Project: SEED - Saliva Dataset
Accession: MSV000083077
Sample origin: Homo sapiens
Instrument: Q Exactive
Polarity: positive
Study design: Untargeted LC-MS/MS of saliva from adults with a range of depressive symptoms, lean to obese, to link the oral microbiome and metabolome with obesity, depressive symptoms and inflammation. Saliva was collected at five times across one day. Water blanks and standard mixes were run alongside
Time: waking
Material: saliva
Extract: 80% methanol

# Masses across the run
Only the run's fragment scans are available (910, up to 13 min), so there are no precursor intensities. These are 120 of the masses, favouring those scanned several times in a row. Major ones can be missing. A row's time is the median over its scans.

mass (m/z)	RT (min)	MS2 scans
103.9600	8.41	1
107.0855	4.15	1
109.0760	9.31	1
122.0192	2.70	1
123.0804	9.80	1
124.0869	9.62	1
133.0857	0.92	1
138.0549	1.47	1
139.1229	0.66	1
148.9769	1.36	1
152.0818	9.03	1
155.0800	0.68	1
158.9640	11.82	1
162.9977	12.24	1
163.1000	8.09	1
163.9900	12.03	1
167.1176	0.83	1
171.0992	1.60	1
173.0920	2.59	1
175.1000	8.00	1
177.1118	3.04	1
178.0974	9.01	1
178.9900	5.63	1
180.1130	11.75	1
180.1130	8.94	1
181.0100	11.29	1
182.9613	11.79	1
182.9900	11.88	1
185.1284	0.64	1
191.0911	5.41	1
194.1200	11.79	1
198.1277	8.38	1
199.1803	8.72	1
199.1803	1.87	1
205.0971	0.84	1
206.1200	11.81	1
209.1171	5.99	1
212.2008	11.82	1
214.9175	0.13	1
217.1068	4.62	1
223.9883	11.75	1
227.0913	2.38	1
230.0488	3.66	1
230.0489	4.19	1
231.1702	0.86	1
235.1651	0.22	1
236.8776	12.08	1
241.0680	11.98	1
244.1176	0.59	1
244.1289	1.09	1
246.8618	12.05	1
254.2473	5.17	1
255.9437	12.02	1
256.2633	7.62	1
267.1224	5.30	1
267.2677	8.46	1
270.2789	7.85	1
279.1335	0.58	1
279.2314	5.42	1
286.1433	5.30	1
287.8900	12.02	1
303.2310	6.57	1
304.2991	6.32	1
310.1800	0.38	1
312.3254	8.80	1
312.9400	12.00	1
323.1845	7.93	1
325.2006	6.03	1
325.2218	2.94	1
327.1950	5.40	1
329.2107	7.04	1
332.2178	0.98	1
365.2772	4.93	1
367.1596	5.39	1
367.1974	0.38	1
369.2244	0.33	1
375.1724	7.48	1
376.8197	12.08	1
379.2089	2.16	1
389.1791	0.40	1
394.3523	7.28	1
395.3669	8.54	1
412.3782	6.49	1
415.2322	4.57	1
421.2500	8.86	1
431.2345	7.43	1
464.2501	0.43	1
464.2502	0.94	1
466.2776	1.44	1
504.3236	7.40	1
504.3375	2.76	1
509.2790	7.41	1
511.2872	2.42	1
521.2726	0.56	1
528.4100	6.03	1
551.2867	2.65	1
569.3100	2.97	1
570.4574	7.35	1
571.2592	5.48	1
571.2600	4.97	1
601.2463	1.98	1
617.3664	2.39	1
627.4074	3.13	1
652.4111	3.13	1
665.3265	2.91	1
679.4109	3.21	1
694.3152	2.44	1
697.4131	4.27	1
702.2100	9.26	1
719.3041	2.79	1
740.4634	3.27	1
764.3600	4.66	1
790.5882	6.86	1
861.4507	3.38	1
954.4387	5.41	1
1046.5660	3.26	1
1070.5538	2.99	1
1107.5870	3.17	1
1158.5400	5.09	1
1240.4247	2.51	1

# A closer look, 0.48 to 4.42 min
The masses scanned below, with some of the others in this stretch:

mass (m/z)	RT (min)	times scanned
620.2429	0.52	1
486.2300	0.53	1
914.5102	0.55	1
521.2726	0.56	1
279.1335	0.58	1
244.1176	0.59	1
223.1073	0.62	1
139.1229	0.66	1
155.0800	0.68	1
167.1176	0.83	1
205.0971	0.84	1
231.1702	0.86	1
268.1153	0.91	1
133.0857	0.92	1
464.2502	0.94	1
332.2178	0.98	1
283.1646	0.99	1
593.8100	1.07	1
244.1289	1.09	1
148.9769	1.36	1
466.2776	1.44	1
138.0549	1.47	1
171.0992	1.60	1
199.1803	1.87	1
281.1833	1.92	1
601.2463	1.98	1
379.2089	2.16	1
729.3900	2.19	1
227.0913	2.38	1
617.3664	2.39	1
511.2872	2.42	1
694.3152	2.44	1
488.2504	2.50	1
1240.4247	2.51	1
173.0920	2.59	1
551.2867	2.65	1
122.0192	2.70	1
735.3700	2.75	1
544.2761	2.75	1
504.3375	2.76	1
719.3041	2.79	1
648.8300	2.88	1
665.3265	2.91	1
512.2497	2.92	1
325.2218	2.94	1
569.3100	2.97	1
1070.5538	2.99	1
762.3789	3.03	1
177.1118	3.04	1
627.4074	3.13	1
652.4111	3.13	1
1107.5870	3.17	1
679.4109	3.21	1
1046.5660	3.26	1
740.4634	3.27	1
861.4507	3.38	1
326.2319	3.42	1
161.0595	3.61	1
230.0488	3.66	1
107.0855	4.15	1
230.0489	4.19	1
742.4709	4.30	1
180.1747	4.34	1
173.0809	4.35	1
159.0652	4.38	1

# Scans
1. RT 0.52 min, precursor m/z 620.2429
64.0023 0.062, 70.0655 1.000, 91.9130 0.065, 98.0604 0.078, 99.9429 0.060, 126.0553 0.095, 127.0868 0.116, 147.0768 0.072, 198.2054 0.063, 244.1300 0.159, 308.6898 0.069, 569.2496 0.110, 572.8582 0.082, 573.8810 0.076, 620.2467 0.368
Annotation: By mass alone: 147.0768 C5H11N2O3+, 127.0868 C6H11N2O+, 126.0553 C6H8NO2+, 98.0604 C5H8NO+, 70.0655 C4H8N+. No formula scored well. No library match.

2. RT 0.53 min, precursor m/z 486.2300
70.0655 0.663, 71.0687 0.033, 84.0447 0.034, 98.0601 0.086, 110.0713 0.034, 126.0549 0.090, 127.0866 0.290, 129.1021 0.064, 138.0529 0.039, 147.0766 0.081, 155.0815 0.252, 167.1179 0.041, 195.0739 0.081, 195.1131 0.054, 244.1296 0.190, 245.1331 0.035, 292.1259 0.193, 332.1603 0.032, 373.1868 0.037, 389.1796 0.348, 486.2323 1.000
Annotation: Ion C22H33N5NaO6+, likely [M+Na]+ of C22H33N5O6; structure open. Class: Polypeptides.
Peak assignments: m/z 70.0655 C4H8N+; m/z 84.0447 C4H6NO+; m/z 98.0601 C5H8NO+; m/z 110.0713 C5H8N3+; m/z 126.0549 C6H8NO2+; m/z 127.0866 C6H11N2O+; m/z 129.1021 C6H13N2O+; m/z 138.0529 C5H9NNaO2+; m/z 147.0766 C5H11N2O3+; m/z 155.0815 C7H11N2O2+; m/z 167.1179 C9H15N2O+; m/z 195.0739 C7H12N2NaO3+; m/z 195.1131 C10H15N2O2+; m/z 244.1296 C10H18N3O4+; m/z 332.1603 C17H22N3O4+; m/z 373.1868 C19H25N4O4+; m/z 389.1796 C17H26N4NaO5+; m/z 486.2323 C22H33N5NaO6+ precursor
Chance of each structure for C22H33N5O6 [M+Na]+: 0.43 NCC(=O)N1CCCC1C(=O)N1CCCC1C(=O)N1CCCC1C(=O)N1CCCC1C(=O)O; 0.57 something else

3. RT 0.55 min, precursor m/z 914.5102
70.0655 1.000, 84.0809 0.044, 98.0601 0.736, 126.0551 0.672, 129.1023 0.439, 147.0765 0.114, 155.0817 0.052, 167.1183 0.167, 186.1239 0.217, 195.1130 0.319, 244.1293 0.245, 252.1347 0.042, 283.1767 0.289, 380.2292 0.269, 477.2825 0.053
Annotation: Ion formula probably C43H68N11O11+.
Peak assignments: m/z 70.0655 C4H8N+; m/z 84.0809 C5H10N+; m/z 98.0601 C5H8NO+; m/z 126.0551 C6H8NO2+; m/z 129.1023 C6H13N2O+; m/z 147.0765 C5H11N2O3+; m/z 155.0817 C7H11N2O2+; m/z 167.1183 C9H15N2O+; m/z 186.1239 C8H16N3O2+; m/z 195.1130 C10H15N2O2+; m/z 244.1293 C10H18N3O4+; m/z 252.1347 C12H18N3O3+; m/z 283.1767 C13H23N4O3+

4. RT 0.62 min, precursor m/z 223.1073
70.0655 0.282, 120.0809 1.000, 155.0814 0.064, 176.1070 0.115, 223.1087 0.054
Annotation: Ion C11H15N2O3+, likely [M+H]+ of C11H14N2O3; structure open. Class: Carboxylic acids and derivatives.
Peak assignments: m/z 70.0655 C4H8N+; m/z 120.0809 C8H10N+; m/z 155.0814 C7H11N2O2+; m/z 223.1087 C11H15N2O3+ precursor

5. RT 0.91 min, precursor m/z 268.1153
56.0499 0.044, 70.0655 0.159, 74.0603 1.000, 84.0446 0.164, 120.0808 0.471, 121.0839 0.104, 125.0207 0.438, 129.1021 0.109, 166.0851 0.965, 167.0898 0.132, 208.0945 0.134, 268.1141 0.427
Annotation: Composition C11H19NNaO5+; not identified further. This ion alone may not settle the call.
Peak assignments: m/z 56.0499 C3H6N+; m/z 70.0655 C4H8N+; m/z 74.0603 C3H8NO+; m/z 84.0446 C4H6NO+; m/z 120.0808 C8H10N+; m/z 125.0207 C4H6NaO3+; m/z 208.0945 C9H15NNaO3+; m/z 268.1141 C11H19NNaO5+ precursor

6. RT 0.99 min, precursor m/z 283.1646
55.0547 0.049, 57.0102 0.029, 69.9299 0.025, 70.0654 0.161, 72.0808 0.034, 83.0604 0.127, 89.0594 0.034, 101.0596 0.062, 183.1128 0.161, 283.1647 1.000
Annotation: Ion formula probably C14H23N2O4+.
Peak assignments: m/z 55.0547 C4H7+; m/z 70.0654 C4H8N+; m/z 72.0808 C4H10N+; m/z 83.0604 C4H7N2+; m/z 101.0596 C5H9O2+; m/z 183.1128 C9H15N2O2+; m/z 283.1647 C14H23N2O4+ precursor
Chance of each structure for C14H23N2O4 [M]+: 0.16 Cc1n(CCCCC(=O)O)cc[n+]1CCCCC(=O)O (in silico); 0.84 something else

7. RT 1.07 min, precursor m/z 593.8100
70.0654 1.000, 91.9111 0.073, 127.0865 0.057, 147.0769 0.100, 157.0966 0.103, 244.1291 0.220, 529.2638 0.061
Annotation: By mass alone: 147.0769 C5H11N2O3+, 127.0865 C6H11N2O+, 70.0654 C4H8N+. No formula scored well. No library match.

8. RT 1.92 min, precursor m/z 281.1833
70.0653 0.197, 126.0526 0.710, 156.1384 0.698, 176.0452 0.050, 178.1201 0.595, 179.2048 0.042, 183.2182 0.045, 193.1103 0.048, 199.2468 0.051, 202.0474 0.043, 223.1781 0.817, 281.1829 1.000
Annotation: Ion C13H26N2NaO3+, likely [M+Na]+ of C13H26N2O3; structure open. Class: Carboxylic acids and derivatives.
Peak assignments: m/z 70.0653 C4H8N+; m/z 126.0526 C4H9NNaO2+; m/z 156.1384 C9H18NO+; m/z 178.1201 C9H17NNaO+; m/z 223.1781 C11H24N2NaO+; m/z 281.1829 C13H26N2NaO3+ precursor
Chance of each structure for C13H26N2O3 [M+Na]+: 0.45 2-[3-(hexanoylamino)propyl-dimethylazaniumyl]acetate, CCCCCC(=O)NCCC[N+](C)(C)CC(=O)[O-]; 0.55 something else

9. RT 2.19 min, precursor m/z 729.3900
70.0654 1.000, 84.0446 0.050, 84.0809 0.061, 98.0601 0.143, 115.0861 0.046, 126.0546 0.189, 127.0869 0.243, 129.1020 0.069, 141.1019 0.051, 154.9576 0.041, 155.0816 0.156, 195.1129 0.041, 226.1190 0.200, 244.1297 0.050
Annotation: Ion formula probably C35H53N8O9+. This scan alone may not settle the call.
Peak assignments: m/z 70.0654 C4H8N+; m/z 84.0446 C4H6NO+; m/z 84.0809 C5H10N+; m/z 98.0601 C5H8NO+; m/z 115.0861 C5H11N2O+; m/z 126.0546 C6H8NO2+; m/z 127.0869 C6H11N2O+; m/z 129.1020 C6H13N2O+; m/z 141.1019 C7H13N2O+; m/z 155.0816 C7H11N2O2+; m/z 195.1129 C10H15N2O2+; m/z 226.1190 C10H16N3O3+

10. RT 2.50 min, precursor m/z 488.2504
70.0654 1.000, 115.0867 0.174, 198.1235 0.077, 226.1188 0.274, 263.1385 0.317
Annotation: Composition C24H34N5O6+; not identified further. Class: Polypeptides.
Peak assignments: m/z 70.0654 C4H8N+; m/z 115.0867 C5H11N2O+; m/z 198.1235 C9H16N3O2+; m/z 226.1188 C10H16N3O3+; m/z 263.1385 C14H19N2O3+

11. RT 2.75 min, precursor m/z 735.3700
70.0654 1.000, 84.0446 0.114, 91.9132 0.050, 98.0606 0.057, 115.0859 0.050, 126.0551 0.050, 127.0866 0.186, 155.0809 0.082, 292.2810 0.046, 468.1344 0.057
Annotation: By mass alone: 127.0866 C6H11N2O+, 126.0551 C6H8NO2+, 98.0606 C5H8NO+, 84.0446 C4H6NO+, 70.0654 C4H8N+. No formula scored well. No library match.

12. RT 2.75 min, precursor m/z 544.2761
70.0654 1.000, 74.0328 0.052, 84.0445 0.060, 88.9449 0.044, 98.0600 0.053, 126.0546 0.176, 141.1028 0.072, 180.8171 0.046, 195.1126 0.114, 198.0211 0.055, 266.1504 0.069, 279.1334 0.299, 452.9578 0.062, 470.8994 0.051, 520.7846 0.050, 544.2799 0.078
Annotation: Ion formula probably C27H38N5O7+.
Peak assignments: m/z 70.0654 C4H8N+; m/z 84.0445 C4H6NO+; m/z 98.0600 C5H8NO+; m/z 126.0546 C6H8NO2+; m/z 141.1028 C7H13N2O+; m/z 195.1126 C10H15N2O2+; m/z 266.1504 C13H20N3O3+; m/z 279.1334 C14H19N2O4+; m/z 544.2799 C27H38N5O7+ precursor
Chance of each structure for C27H37N5O7 [M+H]+: 0.13 CC(NC(=O)C1CCCN1C(=O)C1CCCN1)C(=O)NC(Cc1ccc(O)cc1)C(=O)N1CCCC1C(=O)O (in silico); 0.09 CC(N)C(=O)N1CCCC1C(=O)N1CCCC1C(=O)NC(Cc1ccc(O)cc1)C(=O)N1CCCC1C(=O)O; 0.78 something else

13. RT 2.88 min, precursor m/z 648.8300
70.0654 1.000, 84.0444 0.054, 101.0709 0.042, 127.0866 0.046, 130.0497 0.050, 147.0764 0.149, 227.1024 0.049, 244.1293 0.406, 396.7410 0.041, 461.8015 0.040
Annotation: By mass alone: 147.0764 C5H11N2O3+, 130.0497 C5H8NO3+, 84.0444 C4H6NO+, 70.0654 C4H8N+. No formula scored well. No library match.

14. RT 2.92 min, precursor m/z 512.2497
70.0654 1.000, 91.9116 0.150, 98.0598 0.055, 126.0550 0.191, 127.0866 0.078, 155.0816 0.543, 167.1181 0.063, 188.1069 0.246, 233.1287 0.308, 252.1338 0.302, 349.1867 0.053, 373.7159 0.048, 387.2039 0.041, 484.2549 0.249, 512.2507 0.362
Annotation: Ion C26H34N5O6+, likely [M+H]+ of C26H33N5O6; structure open. Class: Carboxylic acids and derivatives.
Peak assignments: m/z 70.0654 C4H8N+; m/z 98.0598 C5H8NO+; m/z 126.0550 C6H8NO2+; m/z 127.0866 C6H11N2O+; m/z 155.0816 C7H11N2O2+; m/z 167.1181 C9H15N2O+; m/z 188.1069 C12H14NO+; m/z 233.1287 C13H17N2O2+; m/z 252.1338 C12H18N3O3+; m/z 349.1867 C17H25N4O4+; m/z 484.2549 C25H34N5O5+; m/z 512.2507 C26H34N5O6+ precursor
Chance of each structure for C26H33N5O6 [M+H]+: 0.09 O=C1NC(Cc2ccc(O)cc2)C(=O)N2CCCC2C(=O)N2CCCC2C(=O)NCC(=O)N2CCCC12 (in silico); 0.05 O=C1NCC(=O)N2CCCC2C(=O)N2CCCC2C(=O)NC(Cc2ccc(O)cc2)C(=O)N2CCCC12 (in silico); 0.03 O=C1CNC(=O)C2CCCN2C(=O)C2CCCN2C(=O)C2CCCN2C(=O)C(Cc2ccc(O)cc2)N1 (in silico); 0.83 something else

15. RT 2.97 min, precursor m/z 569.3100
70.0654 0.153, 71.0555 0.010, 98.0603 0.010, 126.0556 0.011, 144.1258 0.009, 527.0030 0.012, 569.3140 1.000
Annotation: By mass alone: 126.0556 C6H8NO2+, 98.0603 C5H8NO+, 70.0654 C4H8N+. No formula scored well. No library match.

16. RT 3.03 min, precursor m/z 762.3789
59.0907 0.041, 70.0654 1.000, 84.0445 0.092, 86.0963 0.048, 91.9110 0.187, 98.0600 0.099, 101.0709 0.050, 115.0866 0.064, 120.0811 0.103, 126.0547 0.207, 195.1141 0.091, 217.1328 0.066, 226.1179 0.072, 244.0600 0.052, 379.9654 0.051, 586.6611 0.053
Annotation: Ion C39H52N7O9+, likely [M+H]+ of C39H51N7O9; structure open.
Peak assignments: m/z 70.0654 C4H8N+; m/z 84.0445 C4H6NO+; m/z 86.0963 C5H12N+; m/z 98.0600 C5H8NO+; m/z 101.0709 C4H9N2O+; m/z 115.0866 C5H11N2O+; m/z 120.0811 C8H10N+; m/z 126.0547 C6H8NO2+; m/z 217.1328 C13H17N2O+; m/z 226.1179 C10H16N3O3+; m/z 244.0600 C13H10NO4+

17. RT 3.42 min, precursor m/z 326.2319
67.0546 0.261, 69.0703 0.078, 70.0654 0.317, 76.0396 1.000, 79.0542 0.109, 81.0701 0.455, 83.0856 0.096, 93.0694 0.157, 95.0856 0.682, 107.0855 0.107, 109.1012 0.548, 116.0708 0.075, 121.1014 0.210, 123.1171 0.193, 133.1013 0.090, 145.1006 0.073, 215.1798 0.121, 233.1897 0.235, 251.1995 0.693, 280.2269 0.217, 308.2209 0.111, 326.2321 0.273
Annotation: A weak lead: FA 16:2;O amide of glycine, C18H31NO4, [M+H]+.
Peak assignments: m/z 67.0546 C5H7+; m/z 69.0703 C5H9+; m/z 70.0654 C4H8N+; m/z 76.0396 C2H6NO2+; m/z 79.0542 C6H7+; m/z 81.0701 C6H9+; m/z 83.0856 C6H11+; m/z 93.0694 C7H9+; m/z 95.0856 C7H11+; m/z 107.0855 C8H11+; m/z 109.1012 C8H13+; m/z 116.0708 C5H10NO2+; m/z 121.1014 C9H13+; m/z 123.1171 C9H15+; m/z 133.1013 C10H13+; m/z 145.1006 C11H13+; m/z 215.1798 C16H23+; m/z 233.1897 C16H25O+; m/z 280.2269 C17H30NO2+; m/z 308.2209 C18H30NO3+; m/z 326.2321 C18H32NO4+ precursor

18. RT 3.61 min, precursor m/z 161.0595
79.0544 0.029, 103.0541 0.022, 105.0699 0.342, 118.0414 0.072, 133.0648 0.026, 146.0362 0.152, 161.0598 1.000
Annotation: Composition C10H9O2+; not identified further. Class: Cinnamic acids and derivatives.
Peak assignments: m/z 79.0544 C6H7+; m/z 103.0541 C8H7+; m/z 105.0699 C8H9+; m/z 118.0414 C8H6O+•; m/z 133.0648 C9H9O+; m/z 146.0362 C9H6O2+•; m/z 161.0598 C10H9O2+ precursor

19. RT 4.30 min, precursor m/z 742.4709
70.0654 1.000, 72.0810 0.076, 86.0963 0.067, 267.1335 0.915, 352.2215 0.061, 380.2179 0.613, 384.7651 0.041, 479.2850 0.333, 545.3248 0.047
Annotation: By mass alone: 86.0963 C5H12N+, 72.0810 C4H10N+, 70.0654 C4H8N+. No formula scored well. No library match.

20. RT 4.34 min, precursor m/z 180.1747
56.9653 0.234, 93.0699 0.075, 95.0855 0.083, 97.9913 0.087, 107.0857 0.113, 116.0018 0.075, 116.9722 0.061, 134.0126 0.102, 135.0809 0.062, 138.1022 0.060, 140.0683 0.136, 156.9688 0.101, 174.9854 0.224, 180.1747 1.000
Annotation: Composition C12H22N+; not identified further. May be an in-source fragment.

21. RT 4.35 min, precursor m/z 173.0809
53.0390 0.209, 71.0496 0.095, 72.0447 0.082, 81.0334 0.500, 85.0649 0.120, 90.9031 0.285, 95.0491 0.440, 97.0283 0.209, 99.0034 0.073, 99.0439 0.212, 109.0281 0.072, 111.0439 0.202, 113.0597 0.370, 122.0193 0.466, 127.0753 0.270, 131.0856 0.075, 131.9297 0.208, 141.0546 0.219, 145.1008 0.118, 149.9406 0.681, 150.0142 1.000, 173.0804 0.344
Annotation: Ion formula probably C8H13O4+.

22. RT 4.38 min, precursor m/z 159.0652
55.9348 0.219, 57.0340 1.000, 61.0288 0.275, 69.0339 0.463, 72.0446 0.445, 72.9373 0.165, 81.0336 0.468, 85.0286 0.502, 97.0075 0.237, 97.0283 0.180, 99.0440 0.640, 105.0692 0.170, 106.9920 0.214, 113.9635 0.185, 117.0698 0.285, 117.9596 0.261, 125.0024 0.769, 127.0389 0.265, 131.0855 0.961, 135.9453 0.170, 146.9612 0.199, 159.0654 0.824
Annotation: Composition C7H11O4+; not identified further.

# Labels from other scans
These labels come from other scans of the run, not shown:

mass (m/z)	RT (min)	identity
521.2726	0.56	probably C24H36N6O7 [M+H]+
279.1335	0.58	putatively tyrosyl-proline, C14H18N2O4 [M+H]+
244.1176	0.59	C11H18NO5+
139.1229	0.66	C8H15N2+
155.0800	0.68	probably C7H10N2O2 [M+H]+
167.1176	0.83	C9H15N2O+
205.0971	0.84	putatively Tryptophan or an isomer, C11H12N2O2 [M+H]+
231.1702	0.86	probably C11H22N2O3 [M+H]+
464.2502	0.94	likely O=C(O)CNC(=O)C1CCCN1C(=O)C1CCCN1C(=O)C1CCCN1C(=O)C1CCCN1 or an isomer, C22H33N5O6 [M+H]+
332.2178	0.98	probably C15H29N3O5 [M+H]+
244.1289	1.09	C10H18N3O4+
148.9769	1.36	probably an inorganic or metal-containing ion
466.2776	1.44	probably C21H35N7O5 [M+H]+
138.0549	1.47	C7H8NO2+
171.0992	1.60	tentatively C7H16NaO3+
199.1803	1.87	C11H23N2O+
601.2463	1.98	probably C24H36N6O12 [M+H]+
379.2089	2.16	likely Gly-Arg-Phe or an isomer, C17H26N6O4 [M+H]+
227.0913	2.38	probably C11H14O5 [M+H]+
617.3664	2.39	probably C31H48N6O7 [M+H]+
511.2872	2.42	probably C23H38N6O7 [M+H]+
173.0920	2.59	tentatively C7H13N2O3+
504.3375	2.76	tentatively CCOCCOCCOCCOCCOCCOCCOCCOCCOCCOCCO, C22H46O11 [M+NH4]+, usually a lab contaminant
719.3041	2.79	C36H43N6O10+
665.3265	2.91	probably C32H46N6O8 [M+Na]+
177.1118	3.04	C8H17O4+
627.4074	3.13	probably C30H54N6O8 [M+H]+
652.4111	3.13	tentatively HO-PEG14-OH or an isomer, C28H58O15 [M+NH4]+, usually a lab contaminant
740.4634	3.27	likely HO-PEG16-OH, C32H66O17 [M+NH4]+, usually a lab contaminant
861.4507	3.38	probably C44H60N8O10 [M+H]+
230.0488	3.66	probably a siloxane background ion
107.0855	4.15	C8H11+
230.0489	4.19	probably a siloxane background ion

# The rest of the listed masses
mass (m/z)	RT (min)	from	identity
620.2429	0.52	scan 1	not assigned
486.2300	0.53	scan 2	probably C22H33N5O6 [M+Na]+
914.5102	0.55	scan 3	tentatively C43H68N11O11+
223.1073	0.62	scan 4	probably C11H14N2O3 [M+H]+
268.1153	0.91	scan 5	probably C11H19NNaO5+
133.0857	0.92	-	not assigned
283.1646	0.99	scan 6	tentatively C14H23N2O4+
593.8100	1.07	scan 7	not assigned
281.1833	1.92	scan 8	probably C13H26N2O3 [M+Na]+
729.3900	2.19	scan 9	tentatively C35H53N8O9+
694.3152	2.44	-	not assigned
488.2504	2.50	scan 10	C24H34N5O6+
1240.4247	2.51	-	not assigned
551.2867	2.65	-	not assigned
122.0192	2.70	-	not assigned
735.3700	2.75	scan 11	not assigned
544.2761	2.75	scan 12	tentatively C27H38N5O7+
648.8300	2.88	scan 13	not assigned
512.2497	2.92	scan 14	probably C26H33N5O6 [M+H]+
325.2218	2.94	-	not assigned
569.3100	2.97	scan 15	not assigned
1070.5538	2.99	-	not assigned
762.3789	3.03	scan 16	probably C39H51N7O9 [M+H]+
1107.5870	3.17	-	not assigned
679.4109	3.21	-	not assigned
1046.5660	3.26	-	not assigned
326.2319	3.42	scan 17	tentatively FA 16:2;O amide of glycine, C18H31NO4 [M+H]+
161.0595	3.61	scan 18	C10H9O2+
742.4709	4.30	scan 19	not assigned
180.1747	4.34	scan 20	probably C12H22N+
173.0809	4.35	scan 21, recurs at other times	tentatively C8H13O4+ (perhaps background, or a peak's tail)
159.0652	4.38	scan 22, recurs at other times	probably C7H11O4+ (perhaps background, or a peak's tail)